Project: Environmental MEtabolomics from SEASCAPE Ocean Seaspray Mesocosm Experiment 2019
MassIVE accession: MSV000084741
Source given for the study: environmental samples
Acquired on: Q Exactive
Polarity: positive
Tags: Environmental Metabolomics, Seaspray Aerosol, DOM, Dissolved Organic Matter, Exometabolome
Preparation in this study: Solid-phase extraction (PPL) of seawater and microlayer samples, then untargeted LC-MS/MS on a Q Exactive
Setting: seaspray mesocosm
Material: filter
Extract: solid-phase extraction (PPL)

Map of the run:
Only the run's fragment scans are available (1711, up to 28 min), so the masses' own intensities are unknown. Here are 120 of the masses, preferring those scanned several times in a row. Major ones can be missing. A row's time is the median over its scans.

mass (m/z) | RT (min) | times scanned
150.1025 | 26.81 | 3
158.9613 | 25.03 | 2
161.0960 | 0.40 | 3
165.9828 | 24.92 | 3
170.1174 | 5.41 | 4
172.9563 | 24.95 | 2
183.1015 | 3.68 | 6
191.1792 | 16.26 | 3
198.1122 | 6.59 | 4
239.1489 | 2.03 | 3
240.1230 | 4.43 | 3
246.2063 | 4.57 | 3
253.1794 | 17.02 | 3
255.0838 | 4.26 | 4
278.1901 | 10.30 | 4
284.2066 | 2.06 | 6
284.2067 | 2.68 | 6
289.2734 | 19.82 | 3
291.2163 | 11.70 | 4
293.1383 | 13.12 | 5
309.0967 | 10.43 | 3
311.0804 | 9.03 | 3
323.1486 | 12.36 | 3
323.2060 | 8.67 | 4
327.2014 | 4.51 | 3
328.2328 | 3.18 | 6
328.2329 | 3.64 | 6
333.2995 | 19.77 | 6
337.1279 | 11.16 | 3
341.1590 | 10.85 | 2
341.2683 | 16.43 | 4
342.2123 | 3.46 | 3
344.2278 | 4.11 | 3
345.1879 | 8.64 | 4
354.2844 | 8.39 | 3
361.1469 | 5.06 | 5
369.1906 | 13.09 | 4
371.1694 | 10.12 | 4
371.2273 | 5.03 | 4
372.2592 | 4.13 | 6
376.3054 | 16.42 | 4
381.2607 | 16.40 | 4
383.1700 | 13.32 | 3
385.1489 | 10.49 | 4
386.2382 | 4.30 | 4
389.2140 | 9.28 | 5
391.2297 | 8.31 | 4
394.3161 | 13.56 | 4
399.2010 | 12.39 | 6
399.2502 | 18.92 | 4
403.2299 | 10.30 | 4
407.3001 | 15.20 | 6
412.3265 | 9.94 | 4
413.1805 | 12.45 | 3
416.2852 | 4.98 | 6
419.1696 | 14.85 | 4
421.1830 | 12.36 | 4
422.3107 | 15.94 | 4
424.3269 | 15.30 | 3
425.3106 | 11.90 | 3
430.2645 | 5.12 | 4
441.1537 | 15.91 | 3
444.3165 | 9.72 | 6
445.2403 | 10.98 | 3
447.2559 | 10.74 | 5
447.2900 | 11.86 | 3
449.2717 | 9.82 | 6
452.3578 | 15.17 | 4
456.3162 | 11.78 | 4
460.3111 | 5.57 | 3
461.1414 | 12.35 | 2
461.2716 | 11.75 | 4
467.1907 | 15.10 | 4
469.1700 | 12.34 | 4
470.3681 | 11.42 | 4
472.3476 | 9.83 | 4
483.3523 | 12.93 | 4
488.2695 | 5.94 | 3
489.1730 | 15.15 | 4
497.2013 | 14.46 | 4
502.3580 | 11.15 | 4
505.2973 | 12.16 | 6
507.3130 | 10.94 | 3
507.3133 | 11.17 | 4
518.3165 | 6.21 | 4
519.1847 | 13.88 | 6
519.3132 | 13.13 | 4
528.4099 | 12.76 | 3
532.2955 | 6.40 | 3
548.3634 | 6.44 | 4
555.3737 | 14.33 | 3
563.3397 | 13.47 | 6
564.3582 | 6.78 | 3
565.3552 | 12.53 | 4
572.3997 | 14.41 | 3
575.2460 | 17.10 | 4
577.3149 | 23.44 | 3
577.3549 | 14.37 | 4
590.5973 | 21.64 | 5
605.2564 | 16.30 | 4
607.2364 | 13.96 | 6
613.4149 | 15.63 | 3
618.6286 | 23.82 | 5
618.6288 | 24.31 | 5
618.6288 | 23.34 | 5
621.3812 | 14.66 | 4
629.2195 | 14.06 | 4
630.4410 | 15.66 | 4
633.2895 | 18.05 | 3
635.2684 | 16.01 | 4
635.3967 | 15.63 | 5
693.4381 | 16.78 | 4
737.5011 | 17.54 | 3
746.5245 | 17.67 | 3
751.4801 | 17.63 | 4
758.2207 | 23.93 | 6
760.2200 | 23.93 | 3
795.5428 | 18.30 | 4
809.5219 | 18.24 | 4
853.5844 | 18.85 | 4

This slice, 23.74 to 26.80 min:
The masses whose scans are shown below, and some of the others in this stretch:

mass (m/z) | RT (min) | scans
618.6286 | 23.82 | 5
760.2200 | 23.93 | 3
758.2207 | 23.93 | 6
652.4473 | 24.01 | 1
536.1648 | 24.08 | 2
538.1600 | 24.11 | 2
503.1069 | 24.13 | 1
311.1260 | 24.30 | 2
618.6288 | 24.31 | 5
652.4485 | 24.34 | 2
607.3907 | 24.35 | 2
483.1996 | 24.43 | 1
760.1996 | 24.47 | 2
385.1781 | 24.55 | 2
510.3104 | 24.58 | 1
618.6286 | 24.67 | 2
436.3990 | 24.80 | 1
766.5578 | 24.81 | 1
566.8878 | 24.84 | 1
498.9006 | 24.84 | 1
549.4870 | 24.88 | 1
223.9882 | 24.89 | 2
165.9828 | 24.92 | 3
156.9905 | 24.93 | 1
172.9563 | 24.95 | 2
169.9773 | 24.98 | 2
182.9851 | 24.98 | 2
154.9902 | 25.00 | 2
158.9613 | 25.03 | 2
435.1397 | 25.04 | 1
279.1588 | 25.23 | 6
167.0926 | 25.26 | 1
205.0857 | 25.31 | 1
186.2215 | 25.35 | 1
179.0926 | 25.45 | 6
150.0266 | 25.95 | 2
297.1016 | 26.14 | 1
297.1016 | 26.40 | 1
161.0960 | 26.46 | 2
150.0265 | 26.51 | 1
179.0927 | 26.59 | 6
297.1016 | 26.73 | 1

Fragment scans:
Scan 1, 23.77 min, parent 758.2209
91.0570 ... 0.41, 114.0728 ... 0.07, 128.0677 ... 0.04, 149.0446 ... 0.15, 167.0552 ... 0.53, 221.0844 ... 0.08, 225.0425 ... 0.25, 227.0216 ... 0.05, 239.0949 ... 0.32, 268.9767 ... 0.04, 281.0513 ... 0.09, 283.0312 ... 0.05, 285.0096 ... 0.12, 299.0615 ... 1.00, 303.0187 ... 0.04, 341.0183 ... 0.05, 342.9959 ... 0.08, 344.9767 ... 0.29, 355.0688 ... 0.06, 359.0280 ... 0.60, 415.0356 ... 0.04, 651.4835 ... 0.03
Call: Reads as siloxane background ion. Estimated probability 0.95.

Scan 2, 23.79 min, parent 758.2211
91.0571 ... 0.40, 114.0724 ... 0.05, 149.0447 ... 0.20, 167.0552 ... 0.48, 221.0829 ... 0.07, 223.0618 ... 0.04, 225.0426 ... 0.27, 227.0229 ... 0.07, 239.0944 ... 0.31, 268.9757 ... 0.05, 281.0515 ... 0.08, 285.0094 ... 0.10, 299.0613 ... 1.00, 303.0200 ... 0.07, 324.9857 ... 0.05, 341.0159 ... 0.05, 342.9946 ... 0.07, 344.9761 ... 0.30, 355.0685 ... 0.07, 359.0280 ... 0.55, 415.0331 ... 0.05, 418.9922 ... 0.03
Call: Reads as siloxane background ion. Estimated probability 0.95.

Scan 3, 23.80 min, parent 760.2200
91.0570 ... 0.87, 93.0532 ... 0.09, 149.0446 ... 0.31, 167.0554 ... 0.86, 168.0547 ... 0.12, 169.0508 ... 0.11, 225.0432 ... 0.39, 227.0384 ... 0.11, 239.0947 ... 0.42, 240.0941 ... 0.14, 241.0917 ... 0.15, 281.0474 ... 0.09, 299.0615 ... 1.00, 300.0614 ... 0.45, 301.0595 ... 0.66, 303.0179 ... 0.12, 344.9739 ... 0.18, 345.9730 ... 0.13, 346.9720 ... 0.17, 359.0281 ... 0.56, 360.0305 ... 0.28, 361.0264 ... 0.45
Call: Reads as siloxane background ion. Estimated probability 0.95.

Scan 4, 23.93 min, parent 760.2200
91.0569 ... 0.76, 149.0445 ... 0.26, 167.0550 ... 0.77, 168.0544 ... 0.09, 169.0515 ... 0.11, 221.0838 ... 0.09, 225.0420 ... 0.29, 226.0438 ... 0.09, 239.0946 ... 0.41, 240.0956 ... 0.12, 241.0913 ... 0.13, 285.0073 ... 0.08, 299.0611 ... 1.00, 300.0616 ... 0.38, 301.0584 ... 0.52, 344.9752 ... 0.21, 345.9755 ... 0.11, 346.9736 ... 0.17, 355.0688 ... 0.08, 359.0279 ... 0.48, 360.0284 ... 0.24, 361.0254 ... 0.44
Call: Reads as siloxane background ion. Estimated probability 0.95.

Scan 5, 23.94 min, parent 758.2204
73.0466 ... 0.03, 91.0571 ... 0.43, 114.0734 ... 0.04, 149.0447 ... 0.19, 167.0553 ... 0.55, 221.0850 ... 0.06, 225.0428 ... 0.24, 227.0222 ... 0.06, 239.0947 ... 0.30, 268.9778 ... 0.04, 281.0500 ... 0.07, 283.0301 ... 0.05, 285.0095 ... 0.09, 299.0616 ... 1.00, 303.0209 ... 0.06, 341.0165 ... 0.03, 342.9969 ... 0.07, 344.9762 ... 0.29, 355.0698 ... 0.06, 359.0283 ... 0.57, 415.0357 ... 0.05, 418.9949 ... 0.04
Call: Reads as siloxane background ion. Estimated probability 0.95.

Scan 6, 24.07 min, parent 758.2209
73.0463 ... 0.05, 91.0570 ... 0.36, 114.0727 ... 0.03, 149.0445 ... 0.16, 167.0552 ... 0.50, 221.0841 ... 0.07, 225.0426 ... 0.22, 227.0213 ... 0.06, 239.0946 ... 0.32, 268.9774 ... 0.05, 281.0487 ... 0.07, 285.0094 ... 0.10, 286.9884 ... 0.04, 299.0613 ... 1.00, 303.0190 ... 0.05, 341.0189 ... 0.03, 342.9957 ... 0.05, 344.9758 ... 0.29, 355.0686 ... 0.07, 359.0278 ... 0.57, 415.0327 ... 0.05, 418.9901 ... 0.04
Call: Reads as siloxane background ion. Estimated probability 0.95.

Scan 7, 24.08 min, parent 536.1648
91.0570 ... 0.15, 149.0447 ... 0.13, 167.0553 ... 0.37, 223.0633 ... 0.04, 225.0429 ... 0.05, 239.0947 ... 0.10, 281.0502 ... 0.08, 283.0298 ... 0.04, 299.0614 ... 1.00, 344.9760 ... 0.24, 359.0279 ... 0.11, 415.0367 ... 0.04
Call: Reads as siloxane background ion. Estimated probability 0.95.

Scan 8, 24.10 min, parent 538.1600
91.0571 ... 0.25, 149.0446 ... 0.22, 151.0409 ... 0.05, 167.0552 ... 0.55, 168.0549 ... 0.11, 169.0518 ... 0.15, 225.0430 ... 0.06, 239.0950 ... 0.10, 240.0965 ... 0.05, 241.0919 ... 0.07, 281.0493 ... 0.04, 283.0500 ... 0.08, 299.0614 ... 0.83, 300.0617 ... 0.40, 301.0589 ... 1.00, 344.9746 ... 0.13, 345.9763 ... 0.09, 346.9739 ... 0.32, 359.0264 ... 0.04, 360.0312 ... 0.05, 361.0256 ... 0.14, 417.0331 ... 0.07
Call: Low-mass fragments fit 168.0549 C10H6N3+, 149.0446 C5H9O5+. No confident formula. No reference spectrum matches.

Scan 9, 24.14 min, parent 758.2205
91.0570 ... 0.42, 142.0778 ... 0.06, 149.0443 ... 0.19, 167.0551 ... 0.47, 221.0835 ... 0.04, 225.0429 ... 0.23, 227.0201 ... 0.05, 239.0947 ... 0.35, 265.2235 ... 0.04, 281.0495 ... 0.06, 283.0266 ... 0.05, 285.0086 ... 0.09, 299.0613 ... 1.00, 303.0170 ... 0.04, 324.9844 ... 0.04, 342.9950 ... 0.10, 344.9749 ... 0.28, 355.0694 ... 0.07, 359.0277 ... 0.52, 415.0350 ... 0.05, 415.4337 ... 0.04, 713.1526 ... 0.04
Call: Reads as siloxane background ion. Estimated probability 0.95.

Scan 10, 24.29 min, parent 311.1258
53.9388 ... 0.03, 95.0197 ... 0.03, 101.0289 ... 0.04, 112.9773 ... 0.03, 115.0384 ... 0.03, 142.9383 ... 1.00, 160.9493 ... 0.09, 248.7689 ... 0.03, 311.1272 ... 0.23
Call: Best ion formula, uncertain: C14H28ClOS2+. This scan alone may not settle the call. Estimated probability 0.73.
Assigned peaks: 142.9383 C2H4ClOS2+ | 311.1272 C14H28ClOS2+ (precursor)

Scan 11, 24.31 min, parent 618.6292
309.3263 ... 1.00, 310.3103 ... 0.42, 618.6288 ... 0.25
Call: [M+H]+ of C40H79N3O; a weak lead is CCCCCCCCCCCCCCCCCC(=O)NCCN1CCN=C1CCCCCCCCCCCCCCCCC or something close to it. Estimated probability 0.57.
Assigned peaks: 309.3263 C20H41N2+ | 310.3103 C20H40NO+ | 618.6288 C40H80N3O+ (precursor)

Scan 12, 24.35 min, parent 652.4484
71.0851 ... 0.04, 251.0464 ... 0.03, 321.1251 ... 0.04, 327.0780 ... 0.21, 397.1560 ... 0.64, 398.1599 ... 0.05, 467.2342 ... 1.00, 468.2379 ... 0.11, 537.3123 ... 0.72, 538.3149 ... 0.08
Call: Ranked ion formulas (unconfirmed): C40H63NO4P+ 0.25. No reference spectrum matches.

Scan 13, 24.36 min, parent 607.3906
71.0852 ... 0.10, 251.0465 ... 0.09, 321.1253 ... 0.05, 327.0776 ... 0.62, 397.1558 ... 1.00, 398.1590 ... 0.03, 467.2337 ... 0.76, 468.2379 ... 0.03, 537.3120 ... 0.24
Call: Ion C38H56O4P+, likely [M+H]+ of C38H55O4P; structure open. Estimated probability 0.96. Likely class: Organic phosphoric acids and derivatives.
Assigned peaks: 71.0852 C5H11+ | 251.0465 C12H12O4P+ | 321.1253 C17H22O4P+ | 327.0776 C18H16O4P+ | 397.1558 C23H26O4P+ | 467.2337 C28H36O4P+ | 537.3120 C33H46O4P+ loss of C5H10
Ranked candidates for C38H55O4P [M+H]+: CCC(C)(C)c1ccc(OP(=O)(Oc2ccccc2)Oc2ccc(C(C)(C)CC)cc2C(C)(C)CC)c(C(C)(C)CC)c1 (in silico) 0.11 | CCC(C)(C)c1ccc(OP(=O)(Oc2ccc(C(C)(C)CC)cc2)Oc2ccc(C(C)(C)CC)cc2C(C)(C)CC)cc1 (in silico) 0.05 | none of these 0.84

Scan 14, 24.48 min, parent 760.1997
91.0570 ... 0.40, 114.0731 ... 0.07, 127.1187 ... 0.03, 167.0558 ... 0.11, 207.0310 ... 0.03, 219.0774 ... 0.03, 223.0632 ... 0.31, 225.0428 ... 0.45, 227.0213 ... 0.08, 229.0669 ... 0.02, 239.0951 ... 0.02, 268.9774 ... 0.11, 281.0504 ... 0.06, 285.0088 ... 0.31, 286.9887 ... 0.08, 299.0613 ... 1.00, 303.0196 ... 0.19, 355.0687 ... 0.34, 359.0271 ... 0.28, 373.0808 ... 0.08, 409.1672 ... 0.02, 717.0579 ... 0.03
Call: Reads as siloxane background ion. Estimated probability 0.95.

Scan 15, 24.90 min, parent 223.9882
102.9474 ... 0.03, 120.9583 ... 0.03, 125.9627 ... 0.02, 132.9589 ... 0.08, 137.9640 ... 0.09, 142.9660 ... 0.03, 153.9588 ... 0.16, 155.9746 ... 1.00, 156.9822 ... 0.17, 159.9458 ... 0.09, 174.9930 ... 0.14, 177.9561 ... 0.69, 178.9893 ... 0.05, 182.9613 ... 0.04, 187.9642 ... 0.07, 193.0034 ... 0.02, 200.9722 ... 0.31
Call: Reads as inorganic or metal-containing ion. Estimated probability 0.80.

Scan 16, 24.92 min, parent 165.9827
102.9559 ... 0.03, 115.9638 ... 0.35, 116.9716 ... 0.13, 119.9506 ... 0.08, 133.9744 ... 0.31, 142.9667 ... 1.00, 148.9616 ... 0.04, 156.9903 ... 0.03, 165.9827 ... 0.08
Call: Reads as inorganic or metal-containing ion. Estimated probability 0.80.

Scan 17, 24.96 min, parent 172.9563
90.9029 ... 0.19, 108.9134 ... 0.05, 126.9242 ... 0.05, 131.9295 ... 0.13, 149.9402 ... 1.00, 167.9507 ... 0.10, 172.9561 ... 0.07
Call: Reads as inorganic or metal-containing ion. Estimated probability 0.80.

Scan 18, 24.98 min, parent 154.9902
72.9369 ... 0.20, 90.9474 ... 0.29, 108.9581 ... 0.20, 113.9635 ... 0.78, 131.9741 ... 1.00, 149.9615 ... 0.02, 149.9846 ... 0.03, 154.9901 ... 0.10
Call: Reads as inorganic or metal-containing ion. Estimated probability 0.80.

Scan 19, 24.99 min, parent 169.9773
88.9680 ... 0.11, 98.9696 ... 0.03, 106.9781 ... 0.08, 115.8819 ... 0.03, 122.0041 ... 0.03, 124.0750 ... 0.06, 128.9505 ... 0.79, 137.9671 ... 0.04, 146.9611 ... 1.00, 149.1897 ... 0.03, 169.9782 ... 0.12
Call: Reads as inorganic or metal-containing ion. Estimated probability 0.80.

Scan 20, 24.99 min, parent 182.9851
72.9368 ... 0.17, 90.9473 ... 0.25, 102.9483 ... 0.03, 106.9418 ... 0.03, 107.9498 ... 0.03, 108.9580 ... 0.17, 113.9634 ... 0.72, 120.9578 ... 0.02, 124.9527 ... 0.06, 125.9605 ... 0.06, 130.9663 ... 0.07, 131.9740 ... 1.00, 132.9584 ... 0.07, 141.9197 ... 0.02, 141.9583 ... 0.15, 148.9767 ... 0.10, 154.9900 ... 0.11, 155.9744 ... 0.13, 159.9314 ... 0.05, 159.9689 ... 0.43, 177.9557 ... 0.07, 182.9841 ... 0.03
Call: Reads as inorganic or metal-containing ion. Estimated probability 0.80.

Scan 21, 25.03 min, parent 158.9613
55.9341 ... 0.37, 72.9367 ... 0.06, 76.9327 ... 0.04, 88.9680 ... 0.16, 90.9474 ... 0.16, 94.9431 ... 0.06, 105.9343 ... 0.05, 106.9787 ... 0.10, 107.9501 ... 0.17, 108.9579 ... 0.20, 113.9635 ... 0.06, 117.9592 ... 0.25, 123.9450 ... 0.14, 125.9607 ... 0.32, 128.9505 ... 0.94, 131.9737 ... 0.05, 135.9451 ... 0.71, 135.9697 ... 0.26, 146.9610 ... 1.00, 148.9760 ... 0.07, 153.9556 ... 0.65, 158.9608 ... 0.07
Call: Reads as salt cluster ion. Estimated probability 0.80.

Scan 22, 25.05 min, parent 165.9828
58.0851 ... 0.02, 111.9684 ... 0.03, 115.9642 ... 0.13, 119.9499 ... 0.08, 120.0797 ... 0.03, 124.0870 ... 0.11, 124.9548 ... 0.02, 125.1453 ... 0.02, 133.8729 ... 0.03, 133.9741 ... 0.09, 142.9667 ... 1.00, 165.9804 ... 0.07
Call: Reads as inorganic or metal-containing ion. Estimated probability 0.80.

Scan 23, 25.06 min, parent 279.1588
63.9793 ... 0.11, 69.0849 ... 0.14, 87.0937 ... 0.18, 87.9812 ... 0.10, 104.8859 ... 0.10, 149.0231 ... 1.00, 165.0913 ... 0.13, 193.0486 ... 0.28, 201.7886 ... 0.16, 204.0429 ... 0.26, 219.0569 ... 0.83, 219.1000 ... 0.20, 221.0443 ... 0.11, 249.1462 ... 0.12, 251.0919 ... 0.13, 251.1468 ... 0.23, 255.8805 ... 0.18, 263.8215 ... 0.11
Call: Ion C16H23O4+, likely [M+H]+ of C16H22O4; structure open.

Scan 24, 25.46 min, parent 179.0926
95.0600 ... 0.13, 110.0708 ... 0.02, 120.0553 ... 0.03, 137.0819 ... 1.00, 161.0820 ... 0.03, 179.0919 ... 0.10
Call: Composition C8H11N4O+; not identified further. Estimated probability 1.00.
Assigned peaks: 95.0600 C5H7N2+ loss of C3H4N2O | 137.0819 C6H9N4+ loss of C2H2O | 179.0919 C8H11N4O+ (precursor)

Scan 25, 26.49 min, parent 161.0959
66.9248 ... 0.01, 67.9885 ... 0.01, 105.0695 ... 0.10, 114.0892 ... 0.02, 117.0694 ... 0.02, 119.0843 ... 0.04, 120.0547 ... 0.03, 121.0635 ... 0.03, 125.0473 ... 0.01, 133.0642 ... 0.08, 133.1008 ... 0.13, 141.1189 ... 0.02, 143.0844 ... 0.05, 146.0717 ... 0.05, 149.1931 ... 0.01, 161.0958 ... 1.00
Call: Composition C11H13O+; not identified further. Estimated probability 1.00.
Assigned peaks: 105.0695 C8H9+ loss of C3H4O | 117.0694 C9H9+ loss of C2H4O | 119.0843 C9H11+ loss of C2H2O | 133.0642 C9H9O+ loss of C2H4 | 133.1008 C10H13+ loss of CO | 143.0844 C11H11+ loss of H2O | 146.0717 C10H10O+• | 161.0958 C11H13O+ (precursor)

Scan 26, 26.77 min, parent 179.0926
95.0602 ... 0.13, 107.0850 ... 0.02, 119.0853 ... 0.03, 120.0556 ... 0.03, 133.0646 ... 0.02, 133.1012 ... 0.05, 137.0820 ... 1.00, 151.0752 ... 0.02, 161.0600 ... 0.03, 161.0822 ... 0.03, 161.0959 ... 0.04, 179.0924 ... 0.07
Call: Composition C8H11N4O+; not identified further. Estimated probability 1.00.
Assigned peaks: 95.0602 C5H7N2+ loss of C3H4N2O | 137.0820 C6H9N4+ loss of C2H2O | 179.0924 C8H11N4O+ (precursor)

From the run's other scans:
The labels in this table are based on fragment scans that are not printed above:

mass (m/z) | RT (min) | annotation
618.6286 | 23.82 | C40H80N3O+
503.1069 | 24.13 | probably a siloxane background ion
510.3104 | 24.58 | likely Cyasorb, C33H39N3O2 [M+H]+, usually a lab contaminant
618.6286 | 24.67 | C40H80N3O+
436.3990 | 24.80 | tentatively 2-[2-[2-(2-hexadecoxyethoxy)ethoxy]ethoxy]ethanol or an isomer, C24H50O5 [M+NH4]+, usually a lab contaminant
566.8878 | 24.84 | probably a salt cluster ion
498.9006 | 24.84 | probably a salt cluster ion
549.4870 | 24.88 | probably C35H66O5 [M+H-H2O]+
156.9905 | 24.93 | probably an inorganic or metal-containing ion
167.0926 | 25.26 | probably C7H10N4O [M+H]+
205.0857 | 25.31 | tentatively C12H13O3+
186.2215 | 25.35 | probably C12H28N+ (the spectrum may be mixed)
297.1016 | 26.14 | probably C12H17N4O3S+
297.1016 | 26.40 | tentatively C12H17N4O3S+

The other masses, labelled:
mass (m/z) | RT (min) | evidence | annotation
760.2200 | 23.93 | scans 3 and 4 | probably a siloxane background ion
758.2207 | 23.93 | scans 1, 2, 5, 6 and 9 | probably a siloxane background ion
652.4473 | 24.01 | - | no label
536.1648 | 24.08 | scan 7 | probably a siloxane background ion
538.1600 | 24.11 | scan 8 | no label
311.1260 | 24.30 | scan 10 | tentatively C14H28ClOS2+
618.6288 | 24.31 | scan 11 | tentatively CCCCCCCCCCCCCCCCCC(=O)NCCN1CCN=C1CCCCCCCCCCCCCCCCC or an isomer, C40H79N3O [M+H]+
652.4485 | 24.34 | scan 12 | no label
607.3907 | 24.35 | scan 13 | probably C38H55O4P [M+H]+
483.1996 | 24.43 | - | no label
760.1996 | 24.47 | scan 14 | probably a siloxane background ion
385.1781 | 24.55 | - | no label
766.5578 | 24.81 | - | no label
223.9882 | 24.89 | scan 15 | probably an inorganic or metal-containing ion
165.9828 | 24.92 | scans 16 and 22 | probably an inorganic or metal-containing ion
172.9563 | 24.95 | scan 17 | probably an inorganic or metal-containing ion
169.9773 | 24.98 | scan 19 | probably an inorganic or metal-containing ion
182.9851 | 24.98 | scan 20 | probably an inorganic or metal-containing ion
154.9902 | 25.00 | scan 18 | probably an inorganic or metal-containing ion
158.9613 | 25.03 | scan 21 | probably a salt cluster ion
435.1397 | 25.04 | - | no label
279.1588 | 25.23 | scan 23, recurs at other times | probably C16H22O4 [M+H]+ (perhaps background, or a peak's tail)
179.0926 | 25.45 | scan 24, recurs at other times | C8H11N4O+ (perhaps background, or a peak's tail)
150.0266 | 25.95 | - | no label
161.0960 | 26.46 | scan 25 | C11H13O+
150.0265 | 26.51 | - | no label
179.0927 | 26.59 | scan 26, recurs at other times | C8H11N4O+ (perhaps background, or a peak's tail)
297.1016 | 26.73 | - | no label